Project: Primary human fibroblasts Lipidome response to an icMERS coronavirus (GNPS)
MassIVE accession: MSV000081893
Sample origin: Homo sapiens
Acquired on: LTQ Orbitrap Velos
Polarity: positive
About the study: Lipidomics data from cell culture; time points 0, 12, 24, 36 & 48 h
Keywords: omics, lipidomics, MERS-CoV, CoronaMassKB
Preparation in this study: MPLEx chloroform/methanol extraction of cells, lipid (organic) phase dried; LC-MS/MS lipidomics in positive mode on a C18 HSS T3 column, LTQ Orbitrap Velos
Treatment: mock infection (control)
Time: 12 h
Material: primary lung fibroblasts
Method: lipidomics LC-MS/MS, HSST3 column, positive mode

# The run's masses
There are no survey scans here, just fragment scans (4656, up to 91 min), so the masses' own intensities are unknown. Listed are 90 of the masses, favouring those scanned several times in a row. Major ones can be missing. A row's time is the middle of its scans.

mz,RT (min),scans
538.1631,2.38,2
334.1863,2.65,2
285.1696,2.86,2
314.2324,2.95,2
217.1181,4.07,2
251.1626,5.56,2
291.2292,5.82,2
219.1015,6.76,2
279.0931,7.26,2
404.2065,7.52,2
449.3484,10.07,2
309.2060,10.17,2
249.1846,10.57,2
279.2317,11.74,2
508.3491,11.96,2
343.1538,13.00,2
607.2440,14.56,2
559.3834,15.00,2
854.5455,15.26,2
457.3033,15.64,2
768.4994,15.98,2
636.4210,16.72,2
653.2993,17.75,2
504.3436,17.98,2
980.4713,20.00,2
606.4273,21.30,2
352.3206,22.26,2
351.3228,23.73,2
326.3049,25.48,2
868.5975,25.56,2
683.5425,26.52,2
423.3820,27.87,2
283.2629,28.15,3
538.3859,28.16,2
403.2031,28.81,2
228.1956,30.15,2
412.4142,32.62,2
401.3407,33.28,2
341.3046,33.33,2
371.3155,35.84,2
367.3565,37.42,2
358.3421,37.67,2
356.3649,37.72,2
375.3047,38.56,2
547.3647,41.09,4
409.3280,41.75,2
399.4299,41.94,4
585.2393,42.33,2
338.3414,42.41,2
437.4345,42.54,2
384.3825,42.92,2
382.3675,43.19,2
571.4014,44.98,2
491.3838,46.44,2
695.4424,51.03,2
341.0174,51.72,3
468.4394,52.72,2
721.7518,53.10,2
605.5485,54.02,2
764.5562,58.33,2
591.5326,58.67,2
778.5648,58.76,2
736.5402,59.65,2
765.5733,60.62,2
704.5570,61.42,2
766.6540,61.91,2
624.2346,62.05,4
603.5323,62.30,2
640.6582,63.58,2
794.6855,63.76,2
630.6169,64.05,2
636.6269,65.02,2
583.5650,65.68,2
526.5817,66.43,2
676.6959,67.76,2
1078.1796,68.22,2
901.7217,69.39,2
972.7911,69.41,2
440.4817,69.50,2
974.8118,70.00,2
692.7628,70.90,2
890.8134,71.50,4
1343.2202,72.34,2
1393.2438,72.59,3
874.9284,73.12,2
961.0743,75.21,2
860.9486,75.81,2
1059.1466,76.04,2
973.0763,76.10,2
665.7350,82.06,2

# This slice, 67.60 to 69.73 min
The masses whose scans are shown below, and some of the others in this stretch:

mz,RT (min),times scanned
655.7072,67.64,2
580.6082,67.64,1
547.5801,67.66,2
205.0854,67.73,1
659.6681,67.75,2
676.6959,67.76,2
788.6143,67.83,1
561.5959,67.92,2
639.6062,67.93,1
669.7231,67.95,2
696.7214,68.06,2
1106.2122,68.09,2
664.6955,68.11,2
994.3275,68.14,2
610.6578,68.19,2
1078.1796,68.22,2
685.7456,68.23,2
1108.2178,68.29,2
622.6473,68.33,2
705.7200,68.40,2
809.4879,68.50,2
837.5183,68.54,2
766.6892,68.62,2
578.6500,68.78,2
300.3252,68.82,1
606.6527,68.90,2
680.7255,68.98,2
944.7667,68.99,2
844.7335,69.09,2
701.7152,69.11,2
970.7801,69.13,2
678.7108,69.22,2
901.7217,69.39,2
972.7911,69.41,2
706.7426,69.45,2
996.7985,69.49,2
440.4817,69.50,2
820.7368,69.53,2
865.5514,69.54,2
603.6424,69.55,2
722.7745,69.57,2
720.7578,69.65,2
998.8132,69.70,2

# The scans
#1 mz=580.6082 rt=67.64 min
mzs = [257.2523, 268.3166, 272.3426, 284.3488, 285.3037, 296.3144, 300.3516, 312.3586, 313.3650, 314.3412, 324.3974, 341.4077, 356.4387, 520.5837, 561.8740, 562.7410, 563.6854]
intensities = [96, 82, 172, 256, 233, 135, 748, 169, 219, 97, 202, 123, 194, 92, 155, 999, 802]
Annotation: Likely inorganic or metal-containing ion. This scan alone may not settle the call.

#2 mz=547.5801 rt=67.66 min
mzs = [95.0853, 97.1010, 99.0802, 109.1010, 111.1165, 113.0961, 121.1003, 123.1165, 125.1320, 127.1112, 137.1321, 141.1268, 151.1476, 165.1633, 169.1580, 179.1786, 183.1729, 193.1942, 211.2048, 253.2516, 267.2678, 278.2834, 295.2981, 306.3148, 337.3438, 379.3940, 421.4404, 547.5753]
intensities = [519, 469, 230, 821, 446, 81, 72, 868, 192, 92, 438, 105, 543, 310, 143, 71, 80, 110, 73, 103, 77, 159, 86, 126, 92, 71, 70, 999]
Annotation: Tentative composition C38H75O+.
Peak assignments:
  95.0853: C7H11+
  97.1010: C7H13+
  99.0802: C6H11O+
  109.1010: C8H13+
  111.1165: C8H15+
  113.0961: C7H13O+
  121.1003: C9H13+
  123.1165: C9H15+
  125.1320: C9H17+
  127.1112: C8H15O+
  137.1321: C10H17+
  141.1268: C9H17O+
  151.1476: C11H19+
  165.1633: C12H21+
  169.1580: C11H21O+
  179.1786: C13H23+
  183.1729: C12H23O+
  193.1942: C14H25+
  211.2048: C14H27O+
  253.2516: C17H33O+
  267.2678: C18H35O+
  295.2981: C20H39O+
  337.3438: C23H45O+
  379.3940: C26H51O+
  421.4404: C29H57O+
  547.5753: C38H75O+ (precursor)

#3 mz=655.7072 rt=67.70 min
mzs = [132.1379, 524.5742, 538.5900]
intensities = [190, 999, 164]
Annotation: Likely inorganic or metal-containing ion.

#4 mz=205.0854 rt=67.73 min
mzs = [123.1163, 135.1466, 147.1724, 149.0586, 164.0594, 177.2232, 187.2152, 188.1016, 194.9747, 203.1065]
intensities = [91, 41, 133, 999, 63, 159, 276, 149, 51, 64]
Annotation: Tentative composition C12H13O3+.
Peak assignments:
  149.0586: C9H9O2+

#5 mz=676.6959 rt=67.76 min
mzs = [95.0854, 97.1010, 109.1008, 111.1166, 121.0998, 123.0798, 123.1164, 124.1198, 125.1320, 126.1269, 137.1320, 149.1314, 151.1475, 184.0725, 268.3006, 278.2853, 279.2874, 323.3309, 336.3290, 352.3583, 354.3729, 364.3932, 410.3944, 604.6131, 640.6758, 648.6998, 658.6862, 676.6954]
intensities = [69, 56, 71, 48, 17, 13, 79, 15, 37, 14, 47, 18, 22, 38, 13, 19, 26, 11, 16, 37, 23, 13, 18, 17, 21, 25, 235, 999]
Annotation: Precursor ion composition C45H90NO2+; no structure assigned.
Peak assignments:
  95.0854: C7H11+
  97.1010: C7H13+
  109.1008: C8H13+
  111.1166: C8H15+
  121.0998: C9H13+
  123.0798: C8H11O+
  123.1164: C9H15+
  125.1320: C9H17+
  126.1269: C8H16N+
  137.1320: C10H17+
  149.1314: C11H17+
  151.1475: C11H19+
  268.3006: C18H38N+
  278.2853: C19H36N+
  323.3309: C22H43O+
  352.3583: C23H46NO+
  354.3729: C23H48NO+
  364.3932: C25H50N+
  640.6758: C45H86N+
  648.6998: C44H90NO+
  658.6862: C45H88NO+
  676.6954: C45H90NO2+ (precursor)

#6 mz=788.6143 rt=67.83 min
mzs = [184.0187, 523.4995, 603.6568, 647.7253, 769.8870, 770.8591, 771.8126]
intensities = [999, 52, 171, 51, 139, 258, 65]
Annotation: Tentative composition C44H87NO8P+. Some main peaks are unassigned, so the spectrum may be mixed.

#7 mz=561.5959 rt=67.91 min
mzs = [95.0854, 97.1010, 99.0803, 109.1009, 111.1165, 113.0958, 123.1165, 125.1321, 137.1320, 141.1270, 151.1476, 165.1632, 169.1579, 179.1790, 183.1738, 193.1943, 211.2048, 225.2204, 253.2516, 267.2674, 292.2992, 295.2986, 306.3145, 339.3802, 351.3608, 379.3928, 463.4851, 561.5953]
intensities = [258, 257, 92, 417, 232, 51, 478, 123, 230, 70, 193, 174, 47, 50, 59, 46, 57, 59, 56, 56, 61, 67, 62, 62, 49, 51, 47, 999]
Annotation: Tentative composition C39H77O+.
Peak assignments:
  95.0854: C7H11+
  97.1010: C7H13+
  99.0803: C6H11O+
  109.1009: C8H13+
  111.1165: C8H15+
  113.0958: C7H13O+
  123.1165: C9H15+
  125.1321: C9H17+
  137.1320: C10H17+
  141.1270: C9H17O+
  151.1476: C11H19+
  165.1632: C12H21+
  169.1579: C11H21O+
  179.1790: C13H23+
  183.1738: C12H23O+
  193.1943: C14H25+
  211.2048: C14H27O+
  225.2204: C15H29O+
  253.2516: C17H33O+
  267.2674: C18H35O+
  295.2986: C20H39O+
  351.3608: C24H47O+
  379.3928: C26H51O+
  463.4851: C32H63O+
  561.5953: C39H77O+ (precursor)
Possible structures for C39H76O [M+H]+ (probability):
  nonatriacont-30-en-2-one, CCCCCCCCC=CCCCCCCCCCCCCCCCCCCCCCCCCCCCC(C)=O 35%
  other 65%

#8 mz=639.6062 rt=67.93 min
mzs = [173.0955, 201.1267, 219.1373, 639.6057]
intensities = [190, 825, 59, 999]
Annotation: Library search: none. Tentative formulas, best first: C44H79O2+, score 0.87. The first would be C44H78O2 as [M+H]+. Under C44H79O2+: assigned product ions: 219.1373 C14H19O2+, 201.1267 C14H17O+, 173.0955 C12H13O+.

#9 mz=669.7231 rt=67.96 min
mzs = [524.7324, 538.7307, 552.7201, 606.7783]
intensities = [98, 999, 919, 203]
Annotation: Likely inorganic or metal-containing ion.

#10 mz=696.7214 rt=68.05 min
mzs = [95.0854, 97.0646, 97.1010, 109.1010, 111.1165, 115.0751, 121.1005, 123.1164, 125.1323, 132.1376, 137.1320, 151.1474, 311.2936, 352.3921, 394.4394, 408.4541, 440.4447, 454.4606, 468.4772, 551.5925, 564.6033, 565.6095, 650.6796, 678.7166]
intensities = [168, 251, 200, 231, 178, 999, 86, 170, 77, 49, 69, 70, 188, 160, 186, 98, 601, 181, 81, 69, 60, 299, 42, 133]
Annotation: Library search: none. Tentative formulas, best first: C45H94NO3+, score 0.48. By mass alone: 151.1474 C11H19+, 137.1320 C10H17+, 125.1323 C9H17+, 123.1164 C9H15+, 121.1005 C9H13+, 111.1165 C8H15+, 109.1010 C8H13+, 97.1010 C7H13+, 95.0854 C7H11+.

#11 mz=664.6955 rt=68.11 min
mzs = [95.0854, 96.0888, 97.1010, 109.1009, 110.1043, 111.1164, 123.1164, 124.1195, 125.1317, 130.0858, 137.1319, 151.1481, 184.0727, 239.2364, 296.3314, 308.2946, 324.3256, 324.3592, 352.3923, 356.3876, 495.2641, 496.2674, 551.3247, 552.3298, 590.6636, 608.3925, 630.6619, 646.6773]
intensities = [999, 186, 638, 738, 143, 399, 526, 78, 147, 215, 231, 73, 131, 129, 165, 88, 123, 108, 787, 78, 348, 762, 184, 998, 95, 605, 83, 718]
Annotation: Likely formula C44H89NO2 ([M+H]+, ion C44H90NO2+). This scan alone may not settle the call.
Peak assignments:
  95.0854: C7H11+
  97.1010: C7H13+
  109.1009: C8H13+
  111.1164: C8H15+
  123.1164: C9H15+
  125.1317: C9H17+
  130.0858: C6H12NO2+
  137.1319: C10H17+
  151.1481: C11H19+
  239.2364: C16H31O+
  296.3314: C20H42N+
  308.2946: C20H38NO+
  324.3256: C21H42NO+
  324.3592: C22H46N+
  352.3923: C24H50N+
  356.3876: C23H50NO+

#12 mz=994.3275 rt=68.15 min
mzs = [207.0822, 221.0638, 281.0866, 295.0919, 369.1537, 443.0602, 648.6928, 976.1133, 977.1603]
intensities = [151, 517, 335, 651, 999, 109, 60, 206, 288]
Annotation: Likely siloxane background ion. This scan alone may not settle the call.

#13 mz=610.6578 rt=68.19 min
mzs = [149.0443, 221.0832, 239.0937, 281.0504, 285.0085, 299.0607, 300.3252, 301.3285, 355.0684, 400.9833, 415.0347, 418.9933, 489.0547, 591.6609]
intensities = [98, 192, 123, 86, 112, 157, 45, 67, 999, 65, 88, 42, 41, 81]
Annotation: Likely siloxane background ion.

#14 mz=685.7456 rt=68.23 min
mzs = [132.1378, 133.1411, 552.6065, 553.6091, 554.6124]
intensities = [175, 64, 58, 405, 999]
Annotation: Likely inorganic or metal-containing ion. This scan alone may not settle the call.

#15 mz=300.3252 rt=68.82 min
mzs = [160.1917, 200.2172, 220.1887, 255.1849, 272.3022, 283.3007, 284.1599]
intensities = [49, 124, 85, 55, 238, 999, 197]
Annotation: Tentative composition C19H42NO+.
Peak assignments:
  283.3007: C19H39O+

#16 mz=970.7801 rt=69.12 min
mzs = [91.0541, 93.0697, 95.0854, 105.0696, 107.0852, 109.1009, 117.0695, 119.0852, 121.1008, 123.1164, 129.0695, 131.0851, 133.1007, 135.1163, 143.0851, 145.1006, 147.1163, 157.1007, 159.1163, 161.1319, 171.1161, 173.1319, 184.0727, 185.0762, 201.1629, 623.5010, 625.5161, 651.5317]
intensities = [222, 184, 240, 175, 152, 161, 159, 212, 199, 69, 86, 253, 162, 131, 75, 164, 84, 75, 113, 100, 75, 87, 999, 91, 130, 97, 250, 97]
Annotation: Ion C63H104NO6+; neutral C63H100O6, RDBE 14; structure open.
Peak assignments:
  91.0541: C7H7+
  93.0697: C7H9+
  95.0854: C7H11+
  105.0696: C8H9+
  107.0852: C8H11+
  109.1009: C8H13+
  117.0695: C9H9+
  119.0852: C9H11+
  121.1008: C9H13+
  123.1164: C9H15+
  129.0695: C10H9+
  131.0851: C10H11+
  133.1007: C10H13+
  135.1163: C10H15+
  143.0851: C11H11+
  145.1006: C11H13+
  147.1163: C11H15+
  157.1007: C12H13+
  159.1163: C12H15+
  161.1319: C12H17+
  171.1161: C13H15+
  173.1319: C13H17+
  201.1629: C15H21+
  623.5010: C41H67O4+
  625.5161: C41H69O4+
  651.5317: C43H71O4+

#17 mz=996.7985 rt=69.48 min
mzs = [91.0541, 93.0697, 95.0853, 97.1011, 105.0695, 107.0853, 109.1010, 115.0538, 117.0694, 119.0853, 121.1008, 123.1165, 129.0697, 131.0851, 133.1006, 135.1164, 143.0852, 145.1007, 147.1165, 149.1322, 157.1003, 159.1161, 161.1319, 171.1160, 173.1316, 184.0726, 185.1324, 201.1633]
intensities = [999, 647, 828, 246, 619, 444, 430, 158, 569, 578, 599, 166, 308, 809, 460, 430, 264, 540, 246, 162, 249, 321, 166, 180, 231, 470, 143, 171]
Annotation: C65H102O6, seen as [M+NH4]+: TG 62:12. (triacylglycerol).
Peak assignments:
  91.0541: C7H7+
  93.0697: C7H9+
  95.0853: C7H11+
  97.1011: C7H13+
  105.0695: C8H9+
  107.0853: C8H11+
  109.1010: C8H13+
  115.0538: C9H7+
  117.0694: C9H9+
  119.0853: C9H11+
  121.1008: C9H13+
  123.1165: C9H15+
  129.0697: C10H9+
  131.0851: C10H11+
  133.1006: C10H13+
  135.1164: C10H15+
  143.0852: C11H11+
  145.1007: C11H13+
  147.1165: C11H15+
  157.1003: C12H13+
  159.1161: C12H15+
  161.1319: C12H17+
  171.1160: C13H15+
  173.1316: C13H17+
  185.1324: C14H17+
  201.1633: C15H21+

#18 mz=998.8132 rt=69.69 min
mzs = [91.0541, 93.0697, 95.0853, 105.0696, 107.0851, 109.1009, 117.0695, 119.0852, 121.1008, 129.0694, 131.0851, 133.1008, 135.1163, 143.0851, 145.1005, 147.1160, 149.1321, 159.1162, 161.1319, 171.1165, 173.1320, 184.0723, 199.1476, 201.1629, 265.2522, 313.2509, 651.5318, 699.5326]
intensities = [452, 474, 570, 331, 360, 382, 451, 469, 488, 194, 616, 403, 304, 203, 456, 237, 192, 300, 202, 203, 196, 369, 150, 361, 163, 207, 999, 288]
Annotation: Lipid: TG 62:11 (C65H104O6, [M+NH4]+). Only the total of carbons and double bonds is known.
Peak assignments:
  91.0541: C7H7+
  93.0697: C7H9+
  95.0853: C7H11+
  105.0696: C8H9+
  107.0851: C8H11+
  109.1009: C8H13+
  117.0695: C9H9+
  119.0852: C9H11+
  121.1008: C9H13+
  129.0694: C10H9+
  131.0851: C10H11+
  133.1008: C10H13+
  135.1163: C10H15+
  143.0851: C11H11+
  145.1005: C11H13+
  147.1160: C11H15+
  149.1321: C11H17+
  159.1162: C12H15+
  161.1319: C12H17+
  171.1165: C13H15+
  173.1320: C13H17+
  199.1476: C15H19+
  201.1629: C15H21+
  265.2522: C18H33O+
  313.2509: C22H33O+
  651.5318: C43H71O4+
  699.5326: C47H71O4+

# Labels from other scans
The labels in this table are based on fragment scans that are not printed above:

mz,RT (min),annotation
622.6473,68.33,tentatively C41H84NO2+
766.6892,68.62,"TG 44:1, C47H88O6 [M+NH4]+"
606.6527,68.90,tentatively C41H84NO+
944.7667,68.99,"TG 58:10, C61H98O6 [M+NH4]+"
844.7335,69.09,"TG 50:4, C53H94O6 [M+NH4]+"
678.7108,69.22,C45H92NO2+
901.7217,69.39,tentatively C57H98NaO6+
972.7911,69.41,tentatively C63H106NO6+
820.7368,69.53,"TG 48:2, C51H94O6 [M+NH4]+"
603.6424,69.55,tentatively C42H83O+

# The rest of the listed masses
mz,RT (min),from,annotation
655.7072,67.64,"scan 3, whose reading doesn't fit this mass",unknown
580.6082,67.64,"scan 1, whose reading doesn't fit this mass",unknown
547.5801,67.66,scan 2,tentatively C38H75O+
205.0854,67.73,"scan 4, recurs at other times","tentatively C12H13O3+ (perhaps background, or a peak's tail)"
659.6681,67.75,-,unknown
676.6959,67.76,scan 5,C45H90NO2+
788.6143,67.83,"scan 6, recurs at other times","tentatively C44H87NO8P+ (the spectrum may be mixed) (perhaps background, or a peak's tail)"
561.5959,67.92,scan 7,tentatively C39H77O+
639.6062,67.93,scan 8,unknown
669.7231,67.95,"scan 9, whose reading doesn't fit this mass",unknown
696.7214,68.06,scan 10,unknown
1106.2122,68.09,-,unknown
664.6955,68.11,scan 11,probably C44H89NO2 [M+H]+
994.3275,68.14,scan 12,probably a siloxane background ion
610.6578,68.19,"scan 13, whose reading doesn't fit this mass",unknown
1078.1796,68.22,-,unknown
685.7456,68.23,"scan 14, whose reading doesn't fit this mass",unknown
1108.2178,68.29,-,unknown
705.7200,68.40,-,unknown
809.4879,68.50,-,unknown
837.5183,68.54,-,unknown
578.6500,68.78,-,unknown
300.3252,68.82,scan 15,tentatively C19H42NO+
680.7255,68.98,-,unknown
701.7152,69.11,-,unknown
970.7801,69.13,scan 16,C63H104NO6+
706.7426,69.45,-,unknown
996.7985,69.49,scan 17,"putatively TG 62:12, C65H102O6 [M+NH4]+"
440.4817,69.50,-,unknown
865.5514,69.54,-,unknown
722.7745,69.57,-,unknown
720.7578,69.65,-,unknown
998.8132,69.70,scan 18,"TG 62:11, C65H104O6 [M+NH4]+"